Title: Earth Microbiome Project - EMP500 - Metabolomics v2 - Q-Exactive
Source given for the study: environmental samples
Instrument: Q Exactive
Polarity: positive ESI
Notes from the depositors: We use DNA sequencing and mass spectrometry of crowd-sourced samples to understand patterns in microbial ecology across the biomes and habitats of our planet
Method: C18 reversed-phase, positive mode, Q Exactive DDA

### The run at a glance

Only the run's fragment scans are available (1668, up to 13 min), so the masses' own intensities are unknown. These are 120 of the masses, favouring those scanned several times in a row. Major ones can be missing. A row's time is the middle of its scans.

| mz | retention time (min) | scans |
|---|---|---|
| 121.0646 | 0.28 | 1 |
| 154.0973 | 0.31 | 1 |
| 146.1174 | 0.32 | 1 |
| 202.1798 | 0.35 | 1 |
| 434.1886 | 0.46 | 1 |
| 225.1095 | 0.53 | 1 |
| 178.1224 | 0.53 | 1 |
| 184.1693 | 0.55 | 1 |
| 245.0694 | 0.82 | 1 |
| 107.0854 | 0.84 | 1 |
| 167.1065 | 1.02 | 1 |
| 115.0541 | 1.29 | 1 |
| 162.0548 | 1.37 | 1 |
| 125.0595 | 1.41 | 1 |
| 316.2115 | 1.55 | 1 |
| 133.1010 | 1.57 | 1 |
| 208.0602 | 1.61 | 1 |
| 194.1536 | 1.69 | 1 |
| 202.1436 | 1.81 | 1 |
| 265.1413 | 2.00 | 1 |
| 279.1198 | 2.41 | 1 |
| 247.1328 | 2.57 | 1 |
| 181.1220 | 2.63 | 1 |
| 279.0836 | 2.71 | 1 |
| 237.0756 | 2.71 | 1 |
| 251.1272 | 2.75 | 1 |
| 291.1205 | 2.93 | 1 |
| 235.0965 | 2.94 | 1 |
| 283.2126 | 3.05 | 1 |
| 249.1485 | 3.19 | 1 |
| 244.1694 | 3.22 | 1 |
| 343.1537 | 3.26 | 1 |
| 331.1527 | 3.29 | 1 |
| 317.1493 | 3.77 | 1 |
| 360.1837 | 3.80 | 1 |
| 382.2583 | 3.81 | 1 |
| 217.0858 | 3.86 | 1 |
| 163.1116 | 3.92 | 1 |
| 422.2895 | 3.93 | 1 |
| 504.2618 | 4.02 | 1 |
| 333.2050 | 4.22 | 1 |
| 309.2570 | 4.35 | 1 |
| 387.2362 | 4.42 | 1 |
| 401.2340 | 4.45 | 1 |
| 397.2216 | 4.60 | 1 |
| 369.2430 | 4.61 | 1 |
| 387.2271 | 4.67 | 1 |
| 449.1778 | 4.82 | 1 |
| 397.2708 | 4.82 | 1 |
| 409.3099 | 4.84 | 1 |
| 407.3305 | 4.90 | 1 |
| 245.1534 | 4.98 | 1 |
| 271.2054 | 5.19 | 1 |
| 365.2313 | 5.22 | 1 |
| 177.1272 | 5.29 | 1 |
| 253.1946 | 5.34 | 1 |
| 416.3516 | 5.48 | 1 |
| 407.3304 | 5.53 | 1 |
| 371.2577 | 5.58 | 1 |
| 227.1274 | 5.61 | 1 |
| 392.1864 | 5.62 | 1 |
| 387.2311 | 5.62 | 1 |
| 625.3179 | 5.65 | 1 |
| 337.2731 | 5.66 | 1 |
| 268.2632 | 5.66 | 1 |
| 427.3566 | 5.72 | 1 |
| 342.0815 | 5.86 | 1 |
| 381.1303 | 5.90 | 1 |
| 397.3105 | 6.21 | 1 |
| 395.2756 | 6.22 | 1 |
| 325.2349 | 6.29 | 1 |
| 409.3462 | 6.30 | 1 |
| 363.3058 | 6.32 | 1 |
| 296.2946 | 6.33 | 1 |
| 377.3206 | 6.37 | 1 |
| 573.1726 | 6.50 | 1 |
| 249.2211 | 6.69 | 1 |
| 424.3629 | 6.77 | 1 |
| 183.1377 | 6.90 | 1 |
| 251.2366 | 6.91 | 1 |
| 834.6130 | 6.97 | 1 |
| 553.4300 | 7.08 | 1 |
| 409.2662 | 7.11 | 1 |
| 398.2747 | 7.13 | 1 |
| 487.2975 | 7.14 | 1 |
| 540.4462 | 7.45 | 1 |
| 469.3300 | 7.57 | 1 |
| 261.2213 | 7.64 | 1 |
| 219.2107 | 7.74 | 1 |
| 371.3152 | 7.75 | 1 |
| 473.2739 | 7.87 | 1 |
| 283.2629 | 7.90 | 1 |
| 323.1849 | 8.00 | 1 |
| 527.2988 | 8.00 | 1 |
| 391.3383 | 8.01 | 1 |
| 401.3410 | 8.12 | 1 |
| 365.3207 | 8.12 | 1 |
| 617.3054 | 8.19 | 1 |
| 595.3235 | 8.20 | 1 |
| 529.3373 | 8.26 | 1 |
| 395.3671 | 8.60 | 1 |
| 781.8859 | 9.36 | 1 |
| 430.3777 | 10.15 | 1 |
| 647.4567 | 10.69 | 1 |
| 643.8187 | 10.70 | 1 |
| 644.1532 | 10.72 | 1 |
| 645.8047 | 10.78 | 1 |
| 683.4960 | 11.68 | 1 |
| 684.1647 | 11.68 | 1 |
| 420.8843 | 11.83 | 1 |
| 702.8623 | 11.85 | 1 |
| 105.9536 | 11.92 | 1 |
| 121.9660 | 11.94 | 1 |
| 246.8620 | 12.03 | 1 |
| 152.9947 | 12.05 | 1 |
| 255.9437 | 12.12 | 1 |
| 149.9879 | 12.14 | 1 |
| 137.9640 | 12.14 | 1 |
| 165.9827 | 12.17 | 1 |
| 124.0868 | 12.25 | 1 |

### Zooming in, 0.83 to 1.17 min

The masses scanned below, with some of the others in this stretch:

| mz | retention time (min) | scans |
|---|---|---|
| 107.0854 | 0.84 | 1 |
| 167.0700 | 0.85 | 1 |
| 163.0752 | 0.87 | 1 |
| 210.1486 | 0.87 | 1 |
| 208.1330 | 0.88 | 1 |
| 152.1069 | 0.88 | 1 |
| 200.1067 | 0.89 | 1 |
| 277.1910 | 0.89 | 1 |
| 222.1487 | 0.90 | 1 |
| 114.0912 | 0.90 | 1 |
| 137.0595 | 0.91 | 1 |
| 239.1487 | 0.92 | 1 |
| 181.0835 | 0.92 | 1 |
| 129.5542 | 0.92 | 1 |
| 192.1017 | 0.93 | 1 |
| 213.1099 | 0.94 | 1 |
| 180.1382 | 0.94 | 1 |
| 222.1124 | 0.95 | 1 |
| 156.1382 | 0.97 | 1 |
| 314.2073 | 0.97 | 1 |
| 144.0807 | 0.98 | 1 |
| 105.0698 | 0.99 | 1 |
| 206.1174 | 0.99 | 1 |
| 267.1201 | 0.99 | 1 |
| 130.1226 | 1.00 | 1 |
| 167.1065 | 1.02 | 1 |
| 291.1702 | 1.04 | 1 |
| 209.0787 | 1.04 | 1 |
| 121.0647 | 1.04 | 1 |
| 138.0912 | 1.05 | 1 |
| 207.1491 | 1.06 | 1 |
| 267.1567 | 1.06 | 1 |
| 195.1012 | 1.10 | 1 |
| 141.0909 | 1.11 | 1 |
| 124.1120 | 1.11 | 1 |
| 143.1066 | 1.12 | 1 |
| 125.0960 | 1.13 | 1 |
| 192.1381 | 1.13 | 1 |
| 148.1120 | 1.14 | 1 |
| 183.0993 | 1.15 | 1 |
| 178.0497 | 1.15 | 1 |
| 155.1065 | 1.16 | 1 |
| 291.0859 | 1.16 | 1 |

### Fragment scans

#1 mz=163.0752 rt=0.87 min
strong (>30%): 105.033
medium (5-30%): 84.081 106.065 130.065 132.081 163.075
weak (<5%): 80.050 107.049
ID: The ion is C10H11O2+. Confidence 0.98.
Peaks:
105.033 C7H5O+ (loss of C3H6O)
163.075 C10H11O2+ precursor

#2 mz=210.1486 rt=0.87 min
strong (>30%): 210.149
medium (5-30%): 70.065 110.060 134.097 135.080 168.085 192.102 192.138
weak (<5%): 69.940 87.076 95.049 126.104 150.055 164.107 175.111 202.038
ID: The ion is C12H20NO2+. Confidence 0.99.
Peaks:
70.065 C4H8N+ (loss of C8H12O2)
95.049 C6H7O+ (loss of C6H13NO)
110.060 C6H8NO+ (loss of C6H12O)
134.097 C9H12N+ (loss of C3H8O2)
135.080 C9H11O+ (loss of C3H9NO)
164.107 C10H14NO+ (loss of C2H6O)
175.111 C12H15O+ (loss of H2O + NH3)
192.138 C12H18NO+ (loss of H2O)
210.149 C12H20NO2+ precursor

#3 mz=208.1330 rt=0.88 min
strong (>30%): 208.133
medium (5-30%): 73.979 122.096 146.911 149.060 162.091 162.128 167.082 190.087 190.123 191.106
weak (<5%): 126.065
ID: The ion is C12H18NO2+. Confidence 1.00.
Peaks:
122.096 C8H12N+ (loss of C4H6O2)
149.060 C9H9O2+ (loss of C3H9N)
162.091 C10H12NO+ (loss of C2H6O)
162.128 C11H16N+ (loss of CH2O2)
190.123 C12H16NO+ (loss of H2O)
191.106 C12H15O2+ (loss of NH3)
208.133 C12H18NO2+ precursor

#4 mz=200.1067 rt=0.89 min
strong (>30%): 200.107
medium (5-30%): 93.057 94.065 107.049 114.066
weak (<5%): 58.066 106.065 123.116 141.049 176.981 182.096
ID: Ion C13H14NO+, likely [M+H]+ of C13H13NO; structure open. Confidence 0.96.
Peaks:
58.066 C3H8N+ (loss of C10H6O)
93.057 C6H7N+•
94.065 C6H8N+ (loss of C7H6O)
106.065 C7H8N+ (loss of C6H6O)
107.049 C7H7O+ (loss of C6H7N)
182.096 C13H12N+ (loss of H2O)
200.107 C13H14NO+ precursor

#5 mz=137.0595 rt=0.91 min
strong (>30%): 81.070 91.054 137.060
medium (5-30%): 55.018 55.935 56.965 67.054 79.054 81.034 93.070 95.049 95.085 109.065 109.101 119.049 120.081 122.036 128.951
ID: Precursor ion composition C8H9O2+; no structure assigned.
Peaks:
55.018 C3H3O+ (loss of C5H6O)
67.054 C5H7+ (loss of C3H2O2)
79.054 C6H7+ (loss of C2H2O2)
81.034 C5H5O+ (loss of C3H4O)
81.070 C6H9+ (loss of C2O2)
91.054 C7H7+ (loss of CH2O2)
93.070 C7H9+ (loss of CO2)
95.049 C6H7O+ (loss of C2H2O)
109.065 C7H9O+ (loss of CO)
119.049 C8H7O+ (loss of H2O)
122.036 C7H6O2+•
137.060 C8H9O2+ precursor

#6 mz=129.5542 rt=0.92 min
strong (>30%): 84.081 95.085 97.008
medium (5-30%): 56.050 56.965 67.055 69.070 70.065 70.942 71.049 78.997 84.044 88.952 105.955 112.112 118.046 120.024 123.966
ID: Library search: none. No formula scored well.

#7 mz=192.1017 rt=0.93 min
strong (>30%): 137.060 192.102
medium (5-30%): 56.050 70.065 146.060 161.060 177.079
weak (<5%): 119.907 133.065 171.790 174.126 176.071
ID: The ion is C11H14NO2+. Confidence 0.96.
Peaks:
56.050 C3H6N+ (loss of C8H8O2)
70.065 C4H8N+ (loss of C7H6O2)
133.065 C9H9O+ (loss of C2H5NO)
137.060 C8H9O2+ (loss of C3H5N)
146.060 C9H8NO+ (loss of C2H6O)
161.060 C10H9O2+ (loss of CH5N)
176.071 C10H10NO2+ (loss of CH4)
177.079 C10H11NO2+•
192.102 C11H14NO2+ precursor

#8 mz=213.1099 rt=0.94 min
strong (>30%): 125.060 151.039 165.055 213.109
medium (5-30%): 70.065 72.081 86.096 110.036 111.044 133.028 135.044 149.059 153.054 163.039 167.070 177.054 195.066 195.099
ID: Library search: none. No formula scored well. Neutral losses: H2O to 195.099. Fragments with one fitting formula: 167.070 C9H11O3+, 153.054 C8H9O3+, 72.081 C4H10N+, 70.065 C4H8N+. Possible markers: 70.065 (proline immonium).

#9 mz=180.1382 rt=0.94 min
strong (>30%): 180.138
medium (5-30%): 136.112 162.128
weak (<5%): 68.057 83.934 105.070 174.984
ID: The ion is C11H18NO+. Confidence 0.99.
Peaks:
105.070 C8H9+ (loss of C3H9NO)
136.112 C9H14N+ (loss of C2H4O)
162.128 C11H16N+ (loss of H2O)
180.138 C11H18NO+ precursor

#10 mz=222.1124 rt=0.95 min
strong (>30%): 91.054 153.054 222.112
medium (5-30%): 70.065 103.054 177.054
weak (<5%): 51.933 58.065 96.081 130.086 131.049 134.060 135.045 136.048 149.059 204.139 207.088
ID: The ion is C12H16NO3+. Confidence 0.98.
Peaks:
58.065 C3H8N+ (loss of C9H8O3)
70.065 C4H8N+ (loss of C8H8O3)
91.054 C7H7+ (loss of C5H9NO3)
96.081 C6H10N+ (loss of C6H6O3)
103.054 C8H7+ (loss of C4H9NO3)
130.086 C6H12NO2+ (loss of C6H4O)
131.049 C9H7O+ (loss of C3H9NO2)
134.060 C8H8NO+ (loss of C4H8O2)
135.045 C8H7O2+ (loss of C4H9NO)
149.059 C9H9O2+ (loss of C3H7NO)
153.054 C8H9O3+ (loss of C4H7N)
177.054 C10H9O3+ (loss of C2H7N)
207.088 C11H13NO3+•
222.112 C12H16NO3+ precursor

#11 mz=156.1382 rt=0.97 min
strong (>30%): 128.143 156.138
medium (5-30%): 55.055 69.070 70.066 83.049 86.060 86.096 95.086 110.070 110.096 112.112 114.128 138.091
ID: The ion is C9H18NO+. Confidence 0.99.
Peaks:
55.055 C4H7+ (loss of C5H11NO)
69.070 C5H9+ (loss of C4H9NO)
70.066 C4H8N+ (loss of C5H10O)
83.049 C5H7O+ (loss of C4H11N)
86.060 C4H8NO+ (loss of C5H10)
86.096 C5H12N+ (loss of C4H6O)
95.086 C7H11+ (loss of C2H7NO)
110.096 C7H12N+ (loss of C2H6O)
112.112 C7H14N+ (loss of C2H4O)
114.128 C7H16N+ (loss of C2H2O)
128.143 C8H18N+ (loss of CO)
156.138 C9H18NO+ precursor

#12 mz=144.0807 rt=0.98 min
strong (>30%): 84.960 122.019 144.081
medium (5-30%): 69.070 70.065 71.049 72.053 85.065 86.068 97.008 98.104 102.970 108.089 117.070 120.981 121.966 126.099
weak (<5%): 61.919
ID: Best ion formula, uncertain: C10H10N+. This scan alone may not settle the call. Much of the strong signal is not assigned to this ion.

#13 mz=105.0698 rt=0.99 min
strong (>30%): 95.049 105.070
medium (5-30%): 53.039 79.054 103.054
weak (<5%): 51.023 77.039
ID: The ion is C8H9+.

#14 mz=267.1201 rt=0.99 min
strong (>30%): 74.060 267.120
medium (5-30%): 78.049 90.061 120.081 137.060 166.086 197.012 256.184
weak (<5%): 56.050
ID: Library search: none. No formula scored well. Fragments with one fitting formula: 120.081 C8H10N+, 74.060 C3H8NO+. Possible markers: 120.081 (phenylalanine immonium).

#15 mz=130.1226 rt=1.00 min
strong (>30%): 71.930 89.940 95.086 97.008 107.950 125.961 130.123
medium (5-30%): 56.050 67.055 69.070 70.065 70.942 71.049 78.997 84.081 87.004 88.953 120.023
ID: Ion C7H16NO+, likely [M+H]+ of C7H15NO; structure open. Much of the strong signal is not assigned to this ion.

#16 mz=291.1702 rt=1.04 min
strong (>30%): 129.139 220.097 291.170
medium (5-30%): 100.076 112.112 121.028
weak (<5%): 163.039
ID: Ion C16H23N2O3+, likely [M+H]+ of C16H22N2O3; structure open. Confidence 0.99.
Peaks:
100.076 C5H10NO+ (loss of C11H13NO2)
112.112 C7H14N+ (loss of C9H9NO3)
121.028 C7H5O2+ (loss of C9H18N2O)
129.139 C7H17N2+ (loss of C9H6O3)
163.039 C9H7O3+ (loss of C7H16N2)
220.097 C12H14NO3+ (loss of C4H9N)
291.170 C16H23N2O3+ precursor

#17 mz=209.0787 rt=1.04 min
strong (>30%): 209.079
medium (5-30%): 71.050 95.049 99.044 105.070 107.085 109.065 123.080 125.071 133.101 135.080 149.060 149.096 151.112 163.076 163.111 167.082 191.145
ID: Best ion formula, uncertain: C9H14NaO4+. This scan alone may not settle the call.

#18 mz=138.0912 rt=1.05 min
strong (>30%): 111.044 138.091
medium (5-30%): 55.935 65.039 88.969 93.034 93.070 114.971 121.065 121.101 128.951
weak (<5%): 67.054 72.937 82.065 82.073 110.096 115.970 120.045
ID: Best ion formula, uncertain: C8H12NO+.

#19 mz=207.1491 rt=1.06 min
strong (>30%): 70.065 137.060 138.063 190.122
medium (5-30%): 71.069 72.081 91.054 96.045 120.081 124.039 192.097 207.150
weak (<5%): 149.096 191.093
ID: Best ion formula, uncertain: C12H19N2O+.

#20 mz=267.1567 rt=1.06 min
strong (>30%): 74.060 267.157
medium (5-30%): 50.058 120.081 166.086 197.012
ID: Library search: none. No formula scored well. Fragments with one fitting formula: 120.081 C8H10N+, 74.060 C3H8NO+. Possible markers: 120.081 (phenylalanine immonium).

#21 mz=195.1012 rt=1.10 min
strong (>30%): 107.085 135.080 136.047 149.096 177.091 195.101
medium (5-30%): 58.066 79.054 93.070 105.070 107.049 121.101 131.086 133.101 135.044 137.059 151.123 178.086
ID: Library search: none. No formula scored well. Neutral losses: H2O to 177.091, CH2O2 to 149.096, C2H4O2 to 135.080, CH2O2 + H2O to 131.086. Fragments with one fitting formula: 149.096 C10H13O+, 135.080 C9H11O+, 131.086 C10H11+, 107.085 C8H11+, 107.049 C7H7O+, 105.070 C8H9+, 93.070 C7H9+, 79.054 C6H7+, 58.066 C3H8N+.

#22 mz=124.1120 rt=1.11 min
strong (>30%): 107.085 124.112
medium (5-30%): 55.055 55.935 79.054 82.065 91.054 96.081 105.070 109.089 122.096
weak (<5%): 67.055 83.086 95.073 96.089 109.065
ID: The ion is C8H14N+. Confidence 0.99.
Peaks:
55.055 C4H7+ (loss of C4H7N)
79.054 C6H7+ (loss of C2H7N)
82.065 C5H8N+ (loss of C3H6)
96.081 C6H10N+ (loss of C2H4)
107.085 C8H11+ (loss of NH3)
124.112 C8H14N+ precursor

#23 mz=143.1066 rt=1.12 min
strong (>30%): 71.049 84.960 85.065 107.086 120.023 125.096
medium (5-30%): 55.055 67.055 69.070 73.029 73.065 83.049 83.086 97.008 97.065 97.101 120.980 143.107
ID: The ion is C8H15O2+. Confidence 0.94.
Peaks:
55.055 C4H7+ (loss of C4H8O2)
67.055 C5H7+ (loss of C3H8O2)
69.070 C5H9+ (loss of C3H6O2)
71.049 C4H7O+ (loss of C4H8O)
73.029 C3H5O2+ (loss of C5H10)
73.065 C4H9O+ (loss of C4H6O)
83.049 C5H7O+ (loss of C3H8O)
83.086 C6H11+ (loss of C2H4O2)
85.065 C5H9O+ (loss of C3H6O)
97.065 C6H9O+ (loss of C2H6O)
97.101 C7H13+ (loss of CH2O2)
107.086 C8H11+ (loss of 2 H2O)
125.096 C8H13O+ (loss of H2O)
143.107 C8H15O2+ precursor

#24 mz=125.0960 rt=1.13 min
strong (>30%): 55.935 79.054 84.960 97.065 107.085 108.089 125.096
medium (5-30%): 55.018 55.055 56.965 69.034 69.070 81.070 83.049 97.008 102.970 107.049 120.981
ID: Ion C8H13O+, likely [M+H]+ of C8H12O; structure open.

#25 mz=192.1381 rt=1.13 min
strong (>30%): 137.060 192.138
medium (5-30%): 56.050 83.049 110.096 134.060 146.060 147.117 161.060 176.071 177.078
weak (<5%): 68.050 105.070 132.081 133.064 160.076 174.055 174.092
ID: Ion C12H18NO+, likely [M+H]+ of C12H17NO; structure open.

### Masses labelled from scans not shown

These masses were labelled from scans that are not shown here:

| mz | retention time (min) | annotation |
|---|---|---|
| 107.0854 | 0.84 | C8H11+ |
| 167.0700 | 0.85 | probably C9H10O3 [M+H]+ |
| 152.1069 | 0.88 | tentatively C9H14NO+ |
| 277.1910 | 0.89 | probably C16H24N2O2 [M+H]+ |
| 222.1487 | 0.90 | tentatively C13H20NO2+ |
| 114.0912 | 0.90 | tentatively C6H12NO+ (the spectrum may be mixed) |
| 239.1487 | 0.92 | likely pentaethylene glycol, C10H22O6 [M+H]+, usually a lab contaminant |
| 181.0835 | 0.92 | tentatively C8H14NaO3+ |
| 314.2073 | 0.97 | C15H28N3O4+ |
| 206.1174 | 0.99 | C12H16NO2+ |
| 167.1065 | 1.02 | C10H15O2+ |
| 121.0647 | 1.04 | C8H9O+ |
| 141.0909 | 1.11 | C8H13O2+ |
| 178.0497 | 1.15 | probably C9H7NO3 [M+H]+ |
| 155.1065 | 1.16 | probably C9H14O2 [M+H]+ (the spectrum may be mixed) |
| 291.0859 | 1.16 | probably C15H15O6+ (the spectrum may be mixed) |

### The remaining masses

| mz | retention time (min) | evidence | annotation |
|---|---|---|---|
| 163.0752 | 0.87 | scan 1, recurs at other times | C10H11O2+ (perhaps background, or a peak's tail) |
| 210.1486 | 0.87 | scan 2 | C12H20NO2+ |
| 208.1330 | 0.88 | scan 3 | C12H18NO2+ |
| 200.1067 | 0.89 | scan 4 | probably C13H13NO [M+H]+ |
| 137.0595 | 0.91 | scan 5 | C8H9O2+ |
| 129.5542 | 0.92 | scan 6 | not assigned |
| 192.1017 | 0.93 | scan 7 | C11H14NO2+ |
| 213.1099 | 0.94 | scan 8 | not assigned |
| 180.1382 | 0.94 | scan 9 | C11H18NO+ |
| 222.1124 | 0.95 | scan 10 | C12H16NO3+ |
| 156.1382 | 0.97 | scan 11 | C9H18NO+ |
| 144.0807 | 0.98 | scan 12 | tentatively C10H10N+ (the spectrum may be mixed) |
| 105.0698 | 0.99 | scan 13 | probably C8H9+ |
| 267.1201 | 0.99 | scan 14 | not assigned |
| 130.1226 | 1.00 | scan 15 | probably C7H15NO [M+H]+ (the spectrum may be mixed) |
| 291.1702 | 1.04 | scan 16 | probably C16H22N2O3 [M+H]+ |
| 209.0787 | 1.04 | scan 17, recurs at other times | tentatively C9H14NaO4+ (perhaps background, or a peak's tail) |
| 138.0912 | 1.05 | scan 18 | tentatively C8H12NO+ |
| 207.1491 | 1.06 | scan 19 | tentatively C12H19N2O+ |
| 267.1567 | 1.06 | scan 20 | not assigned |
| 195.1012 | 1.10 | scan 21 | not assigned |
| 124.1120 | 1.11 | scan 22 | C8H14N+ |
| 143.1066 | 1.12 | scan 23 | C8H15O2+ |
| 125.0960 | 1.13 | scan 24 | probably C8H12O [M+H]+ |
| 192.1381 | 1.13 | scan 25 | probably C12H17NO [M+H]+ |
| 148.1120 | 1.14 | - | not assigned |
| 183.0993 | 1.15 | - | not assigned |